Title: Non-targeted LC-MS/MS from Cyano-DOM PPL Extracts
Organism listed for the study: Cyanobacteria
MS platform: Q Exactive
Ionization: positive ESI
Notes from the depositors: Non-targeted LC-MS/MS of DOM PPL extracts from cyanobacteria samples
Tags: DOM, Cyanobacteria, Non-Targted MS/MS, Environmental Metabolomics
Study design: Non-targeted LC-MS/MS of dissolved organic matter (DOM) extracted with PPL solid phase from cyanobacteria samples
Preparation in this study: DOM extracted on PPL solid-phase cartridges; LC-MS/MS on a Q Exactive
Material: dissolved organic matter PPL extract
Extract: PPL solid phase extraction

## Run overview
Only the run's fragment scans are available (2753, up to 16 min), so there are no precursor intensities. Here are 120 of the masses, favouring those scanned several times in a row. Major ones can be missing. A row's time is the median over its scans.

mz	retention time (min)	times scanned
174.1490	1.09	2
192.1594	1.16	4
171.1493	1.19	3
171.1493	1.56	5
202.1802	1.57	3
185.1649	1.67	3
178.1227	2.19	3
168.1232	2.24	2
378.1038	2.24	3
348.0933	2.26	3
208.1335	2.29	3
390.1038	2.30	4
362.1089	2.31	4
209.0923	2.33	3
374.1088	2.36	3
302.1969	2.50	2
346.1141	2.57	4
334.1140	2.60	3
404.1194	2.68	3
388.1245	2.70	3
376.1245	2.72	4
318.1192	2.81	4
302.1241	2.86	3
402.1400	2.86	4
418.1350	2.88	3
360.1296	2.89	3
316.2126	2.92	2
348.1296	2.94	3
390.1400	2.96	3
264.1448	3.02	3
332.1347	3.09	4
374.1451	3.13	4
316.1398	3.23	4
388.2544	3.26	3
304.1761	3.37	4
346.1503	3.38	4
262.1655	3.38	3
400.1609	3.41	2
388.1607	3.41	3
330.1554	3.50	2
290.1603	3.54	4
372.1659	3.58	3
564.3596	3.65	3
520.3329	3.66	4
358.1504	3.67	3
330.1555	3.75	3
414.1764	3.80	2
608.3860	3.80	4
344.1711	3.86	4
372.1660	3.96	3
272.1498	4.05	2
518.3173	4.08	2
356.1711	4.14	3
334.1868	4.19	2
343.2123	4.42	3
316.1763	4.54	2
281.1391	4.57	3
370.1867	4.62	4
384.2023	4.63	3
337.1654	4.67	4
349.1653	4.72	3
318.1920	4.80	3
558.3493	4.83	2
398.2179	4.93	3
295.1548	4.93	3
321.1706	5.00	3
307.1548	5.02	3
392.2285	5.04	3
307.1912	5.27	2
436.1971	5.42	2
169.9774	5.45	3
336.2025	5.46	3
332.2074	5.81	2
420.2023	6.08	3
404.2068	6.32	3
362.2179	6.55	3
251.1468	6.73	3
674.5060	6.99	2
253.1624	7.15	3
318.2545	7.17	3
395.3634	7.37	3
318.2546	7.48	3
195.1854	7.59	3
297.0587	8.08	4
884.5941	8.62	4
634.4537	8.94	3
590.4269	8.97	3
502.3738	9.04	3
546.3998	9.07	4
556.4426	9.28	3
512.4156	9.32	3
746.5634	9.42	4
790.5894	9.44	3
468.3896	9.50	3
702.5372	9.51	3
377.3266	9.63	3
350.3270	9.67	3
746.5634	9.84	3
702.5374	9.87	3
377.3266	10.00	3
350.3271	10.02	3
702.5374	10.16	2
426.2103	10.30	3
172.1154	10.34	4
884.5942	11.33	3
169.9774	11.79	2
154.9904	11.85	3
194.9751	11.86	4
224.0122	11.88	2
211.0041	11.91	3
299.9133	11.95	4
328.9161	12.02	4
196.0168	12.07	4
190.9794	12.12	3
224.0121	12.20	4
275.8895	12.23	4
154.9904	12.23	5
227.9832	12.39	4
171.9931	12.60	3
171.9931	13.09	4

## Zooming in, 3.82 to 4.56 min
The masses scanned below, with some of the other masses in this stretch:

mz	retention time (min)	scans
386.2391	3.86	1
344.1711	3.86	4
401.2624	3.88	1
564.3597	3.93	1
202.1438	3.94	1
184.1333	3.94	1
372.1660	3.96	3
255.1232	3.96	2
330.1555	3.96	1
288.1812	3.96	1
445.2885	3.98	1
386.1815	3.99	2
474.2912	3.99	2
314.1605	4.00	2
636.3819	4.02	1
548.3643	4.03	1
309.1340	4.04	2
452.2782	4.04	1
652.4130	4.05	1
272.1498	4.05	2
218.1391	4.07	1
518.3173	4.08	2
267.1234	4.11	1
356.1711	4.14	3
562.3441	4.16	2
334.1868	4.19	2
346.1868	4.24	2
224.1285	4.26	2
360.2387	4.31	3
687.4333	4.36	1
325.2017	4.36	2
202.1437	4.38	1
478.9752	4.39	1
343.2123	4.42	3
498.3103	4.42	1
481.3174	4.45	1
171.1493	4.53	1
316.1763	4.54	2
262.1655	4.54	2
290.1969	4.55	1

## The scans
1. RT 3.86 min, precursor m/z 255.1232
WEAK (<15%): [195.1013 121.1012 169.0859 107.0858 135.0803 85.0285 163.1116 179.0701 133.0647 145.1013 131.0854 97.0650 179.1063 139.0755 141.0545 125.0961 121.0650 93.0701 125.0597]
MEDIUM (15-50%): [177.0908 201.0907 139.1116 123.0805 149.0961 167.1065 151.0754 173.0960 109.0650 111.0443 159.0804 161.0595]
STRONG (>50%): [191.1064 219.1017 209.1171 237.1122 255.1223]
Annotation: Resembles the [M+H]+ spectrum of 7,8-dihydroxy-3,5,7-trimethyl-8,8a-dihydro-1H-isochromen-6(7H)-one (CC1=CC2=C(C)C(=O)C(C)(O)C(O)C2CO1, m/z 225.1121); the precursor differs by +CH2O. That gives C13H18O5 ([M+H]+). The formula is firmer than the structure.
Peak assignments: 93.0701 C7H9+; 107.0858 C8H11+; 109.0650 C7H9O+; 121.0650 C8H9O+; 123.0805 C8H11O+; 125.0597 C7H9O2+; 131.0854 C10H11+; 133.0647 C9H9O+; 135.0803 C9H11O+; 139.0755 C8H11O2+; 139.1116 C9H15O+; 149.0961 C10H13O+; 151.0754 C9H11O2+; 159.0804 C11H11O+; 161.0595 C10H9O2+; 163.1116 C11H15O+ (C2H4O4 lost); 167.1065 C10H15O2+ (C3H4O3 lost); 173.0960 C12H13O+; 177.0908 C11H13O2+ (C2H6O3 lost); 179.0701 C10H11O3+ (C3H8O2 lost); 179.1063 C11H15O2+ (C2H4O3 lost); 191.1064 C12H15O2+ (CH2O2 + H2O lost); 195.1013 C11H15O3+ (C2H4O2 lost); 209.1171 C12H17O3+ (CH2O2 lost); 219.1017 C13H15O3+ (2 H2O lost); 237.1122 C13H17O4+ (H2O lost); 255.1223 C13H19O5+ precursor

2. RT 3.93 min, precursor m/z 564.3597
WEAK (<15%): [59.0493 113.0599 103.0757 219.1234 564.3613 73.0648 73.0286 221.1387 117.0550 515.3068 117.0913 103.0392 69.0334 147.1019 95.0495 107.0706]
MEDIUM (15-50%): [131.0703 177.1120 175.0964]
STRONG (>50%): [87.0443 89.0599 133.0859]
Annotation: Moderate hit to dodecaethylene glycol, OCCOCCOCCOCCOCCOCCOCCOCCOCCOCCOCCOCCO; C24H50O13 as [M+NH4]+. The formula is firmer than the structure. Class: Organooxygen compounds.
Peak assignments: 73.0648 C4H9O+; 87.0443 C4H7O2+; 89.0599 C4H9O2+; 117.0913 C6H13O2+; 131.0703 C6H11O3+; 133.0859 C6H13O3+; 175.0964 C8H15O4+; 177.1120 C8H17O4+; 221.1387 C10H21O5+; 564.3613 C24H54NO13+ precursor

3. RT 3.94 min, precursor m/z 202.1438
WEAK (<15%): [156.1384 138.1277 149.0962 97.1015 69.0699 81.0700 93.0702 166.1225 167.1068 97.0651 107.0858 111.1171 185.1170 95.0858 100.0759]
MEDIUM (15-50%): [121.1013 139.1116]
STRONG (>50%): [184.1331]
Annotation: Tentatively 10-amino-10-oxodecanoic acid, NC(=O)CCCCCCCCC(=O)O (C10H19NO3, [M+H]+). Likely class: Fatty Acyls.
Chance of each structure for C10H19NO3 [M+H]+: 62% 10-amino-10-oxodecanoic acid, NC(=O)CCCCCCCCC(=O)O; 8% 8-amino-3,6-dimethyl-8-oxooctanoic acid, CC(CCC(C)CC(=O)O)CC(N)=O; 30% other
Peak assignments: 69.0699 C5H9+; 81.0700 C6H9+; 93.0702 C7H9+; 97.1015 C7H13+; 121.1013 C9H13+; 138.1277 C9H16N+ (CH2O2 + H2O lost); 139.1116 C9H15O+ (CH5NO2 lost); 149.0962 C10H13O+ (2 H2O + NH3 lost); 156.1384 C9H18NO+ (CH2O2 lost); 184.1331 C10H18NO2+ (H2O lost)

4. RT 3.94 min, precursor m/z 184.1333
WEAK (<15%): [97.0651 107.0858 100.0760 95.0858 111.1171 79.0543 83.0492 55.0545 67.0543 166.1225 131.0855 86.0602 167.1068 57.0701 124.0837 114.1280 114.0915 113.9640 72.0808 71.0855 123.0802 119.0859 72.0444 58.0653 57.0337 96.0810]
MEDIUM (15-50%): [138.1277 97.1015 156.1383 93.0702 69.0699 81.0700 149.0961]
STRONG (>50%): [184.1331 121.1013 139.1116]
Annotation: Appears at about the same time as scan 3, and the two masses fit one molecule, C10H19NO3, as [M+H]+ there and [M+H-H2O]+ here. The ion is then C10H18NO2+.
Peak assignments: 67.0543 C5H7+; 69.0699 C5H9+; 79.0543 C6H7+; 81.0700 C6H9+; 83.0492 C5H7O+; 93.0702 C7H9+ (C3H9NO2 lost); 95.0858 C7H11+ (C3H7NO2 lost); 96.0810 C6H10N+ (C4H8O2 lost); 97.0651 C6H9O+ (C4H9NO lost); 97.1015 C7H13+ (C3H5NO2 lost); 107.0858 C8H11+ (C2H7NO2 lost); 111.1171 C8H15+ (C2H3NO2 lost); 119.0859 C9H11+; 121.1013 C9H13+ (CH5NO2 lost); 131.0855 C10H11+ (2 H2O + NH3 lost); 138.1277 C9H16N+ (CH2O2 lost); 139.1116 C9H15O+ (CH3NO lost); 149.0961 C10H13O+ (H2O + NH3 lost); 156.1383 C9H18NO+ (CO lost); 166.1225 C10H16NO+ (H2O lost); 167.1068 C10H15O2+ (NH3 lost); 184.1331 C10H18NO2+ precursor

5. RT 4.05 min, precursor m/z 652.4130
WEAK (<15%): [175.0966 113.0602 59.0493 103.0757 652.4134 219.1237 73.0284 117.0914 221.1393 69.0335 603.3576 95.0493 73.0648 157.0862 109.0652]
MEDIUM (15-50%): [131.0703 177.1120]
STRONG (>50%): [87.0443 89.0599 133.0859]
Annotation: Tentatively HO-PEG14-OH, OCCOCCOCCOCCOCCOCCOCCOCCOCCOCCOCCOCCOCCOCCO (C28H58O15, [M+NH4]+). Likely class: Organooxygen compounds.
Chance of each structure for C28H58O15 [M+NH4]+: 67% HO-PEG14-OH, OCCOCCOCCOCCOCCOCCOCCOCCOCCOCCOCCOCCOCCOCCO; 33% other
Peak assignments: 59.0493 C3H7O+; 73.0284 C3H5O2+; 87.0443 C4H7O2+; 89.0599 C4H9O2+; 103.0757 C5H11O2+; 113.0602 C6H9O2+; 131.0703 C6H11O3+; 133.0859 C6H13O3+; 175.0966 C8H15O4+; 177.1120 C8H17O4+; 219.1237 C10H19O5+; 652.4134 C28H62NO15+ precursor

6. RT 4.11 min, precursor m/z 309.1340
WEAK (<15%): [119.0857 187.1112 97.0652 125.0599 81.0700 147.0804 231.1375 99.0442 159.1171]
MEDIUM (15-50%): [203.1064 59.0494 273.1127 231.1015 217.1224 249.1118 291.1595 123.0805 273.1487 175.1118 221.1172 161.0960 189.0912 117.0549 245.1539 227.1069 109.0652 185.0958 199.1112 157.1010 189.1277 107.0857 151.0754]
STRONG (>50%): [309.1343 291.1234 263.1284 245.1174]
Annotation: Ion formula C16H21O6+; adduct and structure open.
Peak assignments: 59.0494 C3H7O+; 81.0700 C6H9+; 97.0652 C6H9O+; 99.0442 C5H7O2+; 107.0857 C8H11+; 109.0652 C7H9O+; 117.0549 C5H9O3+; 119.0857 C9H11+; 123.0805 C8H11O+; 125.0599 C7H9O2+; 147.0804 C10H11O+; 151.0754 C9H11O2+; 157.1010 C12H13+; 159.1171 C12H15+; 161.0960 C11H13O+; 175.1118 C12H15O+; 185.0958 C13H13O+; 187.1112 C13H15O+; 189.0912 C12H13O2+; 189.1277 C13H17O+; 199.1112 C14H15O+; 203.1064 C13H15O2+; 217.1224 C14H17O2+ (C2H4O4 lost); 221.1172 C13H17O3+ (C3H4O3 lost); 227.1069 C15H15O2+; 231.1015 C14H15O3+ (C2H6O3 lost); 231.1375 C15H19O2+ (CH2O4 lost); 245.1174 C15H17O3+ (CH2O2 + H2O lost); 249.1118 C14H17O4+ (C2H4O2 lost); 263.1284 C15H19O4+ (CH2O2 lost); 273.1127 C16H17O4+ (2 H2O lost); 291.1234 C16H19O5+ (H2O lost); 309.1343 C16H21O6+ precursor

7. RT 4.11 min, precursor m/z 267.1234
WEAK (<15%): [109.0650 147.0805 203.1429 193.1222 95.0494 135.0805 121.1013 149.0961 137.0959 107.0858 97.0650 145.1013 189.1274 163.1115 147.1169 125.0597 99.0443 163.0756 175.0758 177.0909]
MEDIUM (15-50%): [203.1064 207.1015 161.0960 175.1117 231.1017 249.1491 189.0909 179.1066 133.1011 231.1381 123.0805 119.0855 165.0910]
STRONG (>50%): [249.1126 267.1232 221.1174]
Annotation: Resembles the [M+H]+ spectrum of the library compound (CC(C(=O)O)=C1CCC2(C)CCC(=O)C(C)C2C1=O, m/z 265.1434); the precursor differs by +O -CH2. That gives C14H18O5 ([M+H]+). The link is tentative.
Peak assignments: 95.0494 C6H7O+; 97.0650 C6H9O+; 99.0443 C5H7O2+; 107.0858 C8H11+; 109.0650 C7H9O+; 119.0855 C9H11+; 121.1013 C9H13+; 123.0805 C8H11O+; 125.0597 C7H9O2+; 133.1011 C10H13+; 135.0805 C9H11O+; 137.0959 C9H13O+; 145.1013 C11H13+; 147.0805 C10H11O+; 147.1169 C11H15+; 149.0961 C10H13O+; 161.0960 C11H13O+; 163.0756 C10H11O2+; 163.1115 C11H15O+; 165.0910 C10H13O2+; 175.0758 C11H11O2+ (C3H8O3 lost); 175.1117 C12H15O+ (C2H4O4 lost); 177.0909 C11H13O2+ (C3H6O3 lost); 179.1066 C11H15O2+ (C3H4O3 lost); 193.1222 C12H17O2+ (C2H2O3 lost); 203.1064 C13H15O2+ (CH2O2 + H2O lost); 207.1015 C12H15O3+ (C2H4O2 lost); 221.1174 C13H17O3+ (CH2O2 lost); 231.1017 C14H15O3+ (2 H2O lost); 249.1126 C14H17O4+ (H2O lost); 267.1232 C14H19O5+ precursor

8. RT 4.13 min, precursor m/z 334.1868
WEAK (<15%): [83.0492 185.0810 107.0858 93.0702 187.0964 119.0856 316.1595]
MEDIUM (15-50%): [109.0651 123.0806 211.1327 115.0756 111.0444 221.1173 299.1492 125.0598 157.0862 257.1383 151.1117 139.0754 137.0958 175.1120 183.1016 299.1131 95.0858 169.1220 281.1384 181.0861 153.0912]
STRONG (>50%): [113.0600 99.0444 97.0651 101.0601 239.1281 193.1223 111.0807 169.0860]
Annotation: Ion formula probably C15H28NO7+.
Peak assignments: 83.0492 C5H7O+; 93.0702 C7H9+; 95.0858 C7H11+; 97.0651 C6H9O+; 99.0444 C5H7O2+; 101.0601 C5H9O2+; 107.0858 C8H11+; 109.0651 C7H9O+; 111.0444 C6H7O2+; 111.0807 C7H11O+; 113.0600 C6H9O2+; 115.0756 C6H11O2+; 119.0856 C9H11+; 123.0806 C8H11O+; 125.0598 C7H9O2+; 137.0958 C9H13O+; 139.0754 C8H11O2+; 151.1117 C10H15O+; 153.0912 C9H13O2+; 157.0862 C8H13O3+; 169.0860 C9H13O3+; 169.1220 C10H17O2+; 175.1120 C12H15O+; 181.0861 C10H13O3+; 183.1016 C10H15O3+; 185.0810 C9H13O4+; 187.0964 C9H15O4+; 193.1223 C12H17O2+; 211.1327 C12H19O3+; 221.1173 C13H17O3+; 239.1281 C13H19O4+; 257.1383 C13H21O5+ (C2H7NO2 lost); 281.1384 C15H21O5+ (2 H2O + NH3 lost); 299.1492 C15H23O6+ (H2O + NH3 lost)

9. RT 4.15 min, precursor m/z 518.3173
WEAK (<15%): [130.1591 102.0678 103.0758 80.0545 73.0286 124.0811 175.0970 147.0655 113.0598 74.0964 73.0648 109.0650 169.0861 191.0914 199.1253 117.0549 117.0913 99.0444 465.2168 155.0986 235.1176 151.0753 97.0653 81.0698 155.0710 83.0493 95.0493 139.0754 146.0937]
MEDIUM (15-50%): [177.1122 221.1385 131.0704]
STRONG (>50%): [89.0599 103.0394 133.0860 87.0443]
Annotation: Likely formula C22H44O12 ([M+NH4]+, ion C22H48NO12+).
Chance of each structure for C22H44O12 [M+NH4]+: 20% CCOC(=O)COCCOCCOCCOCCOCCOCCOCCOCCOCCO (in silico); 3% COC(=O)CCOCCOCCOCCOCCOCCOCCOCCOCCOCCO; 77% other
Peak assignments: 73.0286 C3H5O2+; 73.0648 C4H9O+; 87.0443 C4H7O2+; 89.0599 C4H9O2+; 99.0444 C5H7O2+; 103.0394 C4H7O3+; 103.0758 C5H11O2+; 109.0650 C7H9O+; 113.0598 C6H9O2+; 117.0549 C5H9O3+; 117.0913 C6H13O2+; 131.0704 C6H11O3+; 133.0860 C6H13O3+; 147.0655 C6H11O4+; 169.0861 C9H13O3+; 175.0970 C8H15O4+; 177.1122 C8H17O4+; 191.0914 C8H15O5+; 221.1385 C10H21O5+

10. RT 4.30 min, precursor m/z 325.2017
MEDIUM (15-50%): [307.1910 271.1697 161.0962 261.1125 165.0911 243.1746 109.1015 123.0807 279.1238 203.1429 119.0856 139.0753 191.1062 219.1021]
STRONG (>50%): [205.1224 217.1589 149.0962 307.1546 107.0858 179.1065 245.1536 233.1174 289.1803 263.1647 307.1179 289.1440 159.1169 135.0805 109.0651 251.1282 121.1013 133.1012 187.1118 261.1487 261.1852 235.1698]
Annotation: Likely formula C18H28O5 ([M+H]+, ion C18H29O5+).
Peak assignments: 107.0858 C8H11+; 109.0651 C7H9O+; 109.1015 C8H13+; 119.0856 C9H11+; 121.1013 C9H13+; 123.0807 C8H11O+; 133.1012 C10H13+; 135.0805 C9H11O+; 139.0753 C8H11O2+; 149.0962 C10H13O+; 159.1169 C12H15+; 161.0962 C11H13O+; 165.0911 C10H13O2+; 179.1065 C11H15O2+; 191.1062 C12H15O2+; 203.1429 C14H19O+; 205.1224 C13H17O2+; 217.1589 C15H21O+; 235.1698 C15H23O2+ (C3H6O3 lost); 243.1746 C17H23O+; 245.1536 C16H21O2+; 251.1282 C14H19O4+ (C4H10O lost); 261.1487 C16H21O3+; 261.1852 C17H25O2+ (CH2O2 + H2O lost); 263.1647 C16H23O3+ (C2H6O2 lost); 271.1697 C18H23O2+ (3 H2O lost); 289.1803 C18H25O3+ (2 H2O lost); 307.1910 C18H27O4+ (H2O lost)

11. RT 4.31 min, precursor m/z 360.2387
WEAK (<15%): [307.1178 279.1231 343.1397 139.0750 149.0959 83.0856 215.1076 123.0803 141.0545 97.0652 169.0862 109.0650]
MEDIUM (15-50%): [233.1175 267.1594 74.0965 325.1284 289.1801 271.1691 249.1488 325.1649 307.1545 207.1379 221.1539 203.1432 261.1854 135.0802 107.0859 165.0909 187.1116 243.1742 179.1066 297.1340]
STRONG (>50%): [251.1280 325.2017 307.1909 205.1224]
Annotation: Ion formula C18H34NO6+; adduct and structure open.
Peak assignments: 83.0856 C6H11+; 97.0652 C6H9O+; 107.0859 C8H11+; 109.0650 C7H9O+; 123.0803 C8H11O+; 135.0802 C9H11O+; 139.0750 C8H11O2+; 141.0545 C7H9O3+; 149.0959 C10H13O+; 165.0909 C10H13O2+; 169.0862 C9H13O3+; 179.1066 C11H15O2+; 187.1116 C13H15O+; 243.1742 C17H23O+; 249.1488 C15H21O3+; 261.1854 C17H25O2+; 267.1594 C15H23O4+; 271.1691 C18H23O2+; 289.1801 C18H25O3+; 307.1909 C18H27O4+ (2 H2O + NH3 lost); 325.2017 C18H29O5+ (H2O + NH3 lost)

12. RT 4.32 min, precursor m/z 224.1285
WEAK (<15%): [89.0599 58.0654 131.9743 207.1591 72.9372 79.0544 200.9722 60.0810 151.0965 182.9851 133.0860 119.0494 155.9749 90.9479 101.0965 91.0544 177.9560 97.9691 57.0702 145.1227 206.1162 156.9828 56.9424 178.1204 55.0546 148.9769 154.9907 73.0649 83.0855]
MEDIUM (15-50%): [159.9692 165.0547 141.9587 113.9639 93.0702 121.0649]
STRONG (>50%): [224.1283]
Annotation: Ion formula C12H18NO3+; adduct and structure open.

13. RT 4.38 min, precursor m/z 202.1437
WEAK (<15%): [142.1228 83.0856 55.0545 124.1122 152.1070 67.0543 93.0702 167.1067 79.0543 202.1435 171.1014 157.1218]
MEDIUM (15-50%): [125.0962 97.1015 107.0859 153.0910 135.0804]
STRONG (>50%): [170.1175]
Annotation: Ion formula C10H20NO3+; adduct and structure open. Likely class: Fatty Acyls.
Peak assignments: 55.0545 C4H7+; 83.0856 C6H11+; 97.1015 C7H13+; 107.0859 C8H11+; 124.1122 C8H14N+ (C2H6O3 lost); 125.0962 C8H13O+ (C2H7NO2 lost); 135.0804 C9H11O+; 142.1228 C8H16NO+ (C2H4O2 lost); 152.1070 C9H14NO+; 153.0910 C9H13O2+; 170.1175 C9H16NO2+ (CH4O lost); 202.1435 C10H20NO3+ precursor

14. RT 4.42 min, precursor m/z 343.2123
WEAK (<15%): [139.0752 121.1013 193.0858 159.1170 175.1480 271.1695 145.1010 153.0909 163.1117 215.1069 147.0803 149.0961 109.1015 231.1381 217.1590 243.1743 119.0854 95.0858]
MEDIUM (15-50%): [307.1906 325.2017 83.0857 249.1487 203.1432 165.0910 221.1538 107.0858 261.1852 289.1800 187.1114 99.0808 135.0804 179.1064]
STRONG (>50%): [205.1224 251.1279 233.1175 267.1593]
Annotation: Ion formula probably C18H31O6+.
Peak assignments: 83.0857 C6H11+; 95.0858 C7H11+; 99.0808 C6H11O+; 107.0858 C8H11+; 109.1015 C8H13+; 119.0854 C9H11+; 121.1013 C9H13+; 135.0804 C9H11O+; 139.0752 C8H11O2+; 145.1010 C11H13+; 147.0803 C10H11O+; 149.0961 C10H13O+; 153.0909 C9H13O2+; 159.1170 C12H15+; 163.1117 C11H15O+; 165.0910 C10H13O2+; 175.1480 C13H19+; 179.1064 C11H15O2+; 187.1114 C13H15O+; 217.1590 C15H21O+; 221.1538 C14H21O2+; 231.1381 C15H19O2+; 243.1743 C17H23O+; 249.1487 C15H21O3+; 261.1852 C17H25O2+; 267.1593 C15H23O4+ (C3H8O2 lost); 271.1695 C18H23O2+; 289.1800 C18H25O3+ (3 H2O lost); 307.1906 C18H27O4+ (2 H2O lost); 325.2017 C18H29O5+ (H2O lost)

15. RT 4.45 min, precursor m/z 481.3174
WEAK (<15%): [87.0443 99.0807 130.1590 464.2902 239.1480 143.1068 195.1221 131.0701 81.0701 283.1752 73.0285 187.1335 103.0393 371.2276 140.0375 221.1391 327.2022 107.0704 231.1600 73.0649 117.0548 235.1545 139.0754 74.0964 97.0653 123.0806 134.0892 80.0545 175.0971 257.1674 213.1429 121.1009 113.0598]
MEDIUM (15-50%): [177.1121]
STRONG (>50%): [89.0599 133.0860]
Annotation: Fragments with one fitting formula: 130.1590 C8H20N+, 89.0599 C4H9O2+, 87.0443 C4H7O2+. Often a marker: 89.0599 (polyethylene glycol unit); isomers are possible. Formula: undetermined. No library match.

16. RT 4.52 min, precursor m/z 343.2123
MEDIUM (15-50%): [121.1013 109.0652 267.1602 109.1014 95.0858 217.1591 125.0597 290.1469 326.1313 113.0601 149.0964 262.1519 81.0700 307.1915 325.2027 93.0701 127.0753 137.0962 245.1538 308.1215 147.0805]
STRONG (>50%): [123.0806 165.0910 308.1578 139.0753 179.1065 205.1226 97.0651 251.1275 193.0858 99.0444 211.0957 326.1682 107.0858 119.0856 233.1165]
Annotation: Likely formula C18H30O6 ([M+H]+, ion C18H31O6+).
Peak assignments: 81.0700 C6H9+; 93.0701 C7H9+; 95.0858 C7H11+; 97.0651 C6H9O+; 99.0444 C5H7O2+; 107.0858 C8H11+; 109.0652 C7H9O+; 109.1014 C8H13+; 113.0601 C6H9O2+; 119.0856 C9H11+; 121.1013 C9H13+; 123.0806 C8H11O+; 125.0597 C7H9O2+; 127.0753 C7H11O2+; 137.0962 C9H13O+; 139.0753 C8H11O2+; 147.0805 C10H11O+; 149.0964 C10H13O+; 165.0910 C10H13O2+; 179.1065 C11H15O2+; 211.0957 C11H15O4+; 217.1591 C15H21O+; 245.1538 C16H21O2+; 267.1602 C15H23O4+ (C3H8O2 lost); 307.1915 C18H27O4+ (2 H2O lost); 325.2027 C18H29O5+ (H2O lost)

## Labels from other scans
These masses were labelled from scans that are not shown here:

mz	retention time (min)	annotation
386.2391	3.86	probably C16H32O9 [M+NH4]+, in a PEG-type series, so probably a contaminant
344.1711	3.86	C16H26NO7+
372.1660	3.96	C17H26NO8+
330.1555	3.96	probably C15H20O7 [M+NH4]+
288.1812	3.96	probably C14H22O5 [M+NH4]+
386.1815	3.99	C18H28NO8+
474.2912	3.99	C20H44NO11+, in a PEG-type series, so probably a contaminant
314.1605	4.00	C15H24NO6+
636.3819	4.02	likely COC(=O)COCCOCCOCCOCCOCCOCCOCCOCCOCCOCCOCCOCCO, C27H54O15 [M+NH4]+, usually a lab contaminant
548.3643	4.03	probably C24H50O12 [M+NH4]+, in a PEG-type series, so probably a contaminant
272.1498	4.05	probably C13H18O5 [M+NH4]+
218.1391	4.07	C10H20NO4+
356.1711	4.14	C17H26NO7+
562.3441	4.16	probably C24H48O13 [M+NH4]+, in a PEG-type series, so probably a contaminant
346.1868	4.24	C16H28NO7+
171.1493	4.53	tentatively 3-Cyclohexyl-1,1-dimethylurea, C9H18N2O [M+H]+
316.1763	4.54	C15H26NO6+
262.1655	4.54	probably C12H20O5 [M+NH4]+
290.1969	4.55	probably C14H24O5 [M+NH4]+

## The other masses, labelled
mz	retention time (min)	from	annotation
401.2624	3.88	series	probably an ethoxylated polymer, one of a series with steps of C2H4O
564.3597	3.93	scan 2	tentatively dodecaethylene glycol or an isomer, C24H50O13 [M+NH4]+, usually a lab contaminant
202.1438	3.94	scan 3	tentatively 10-amino-10-oxodecanoic acid, C10H19NO3 [M+H]+
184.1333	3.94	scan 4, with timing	probably [M+H-H2O]+ of the molecule that gives 202.1438 (tentatively 10-amino-10-oxodecanoic acid)
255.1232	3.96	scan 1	probably C13H18O5 [M+H]+
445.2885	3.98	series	probably an ethoxylated polymer, one of a series with steps of C2H4O
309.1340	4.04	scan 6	C16H21O6+
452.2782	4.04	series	probably an ethoxylated polymer, one of a series with steps of C2H4O
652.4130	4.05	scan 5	tentatively HO-PEG14-OH, C28H58O15 [M+NH4]+, usually a lab contaminant
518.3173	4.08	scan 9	probably C22H44O12 [M+NH4]+, in a PEG-type series, so probably a contaminant
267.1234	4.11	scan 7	probably C14H18O5 [M+H]+
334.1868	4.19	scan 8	tentatively C15H28NO7+
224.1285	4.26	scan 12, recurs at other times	probably C12H18NO3+ (perhaps background, or a peak's tail)
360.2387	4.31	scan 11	C18H34NO6+
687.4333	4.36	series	probably an ethoxylated polymer, one of a series with steps of C2H4O
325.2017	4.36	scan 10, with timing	probably [M+H-H2O]+ of the molecule that gives 343.2123 (C18H30O6)
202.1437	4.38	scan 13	C10H20NO3+
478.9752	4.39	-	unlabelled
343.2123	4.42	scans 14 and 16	probably C18H30O6 [M+H]+
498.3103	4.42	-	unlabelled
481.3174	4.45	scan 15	unlabelled

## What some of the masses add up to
- At 3.94 min, 2 masses probably come from one molecule, tentatively 10-amino-10-oxodecanoic acid (C10H19NO3): 202.1438 [M+H]+ and 184.1333 [M+H-H2O]+.
- At 4.42 min, 2 masses probably come from one molecule, C18H30O6: 343.2123 [M+H]+ and 325.2017 [M+H-H2O]+.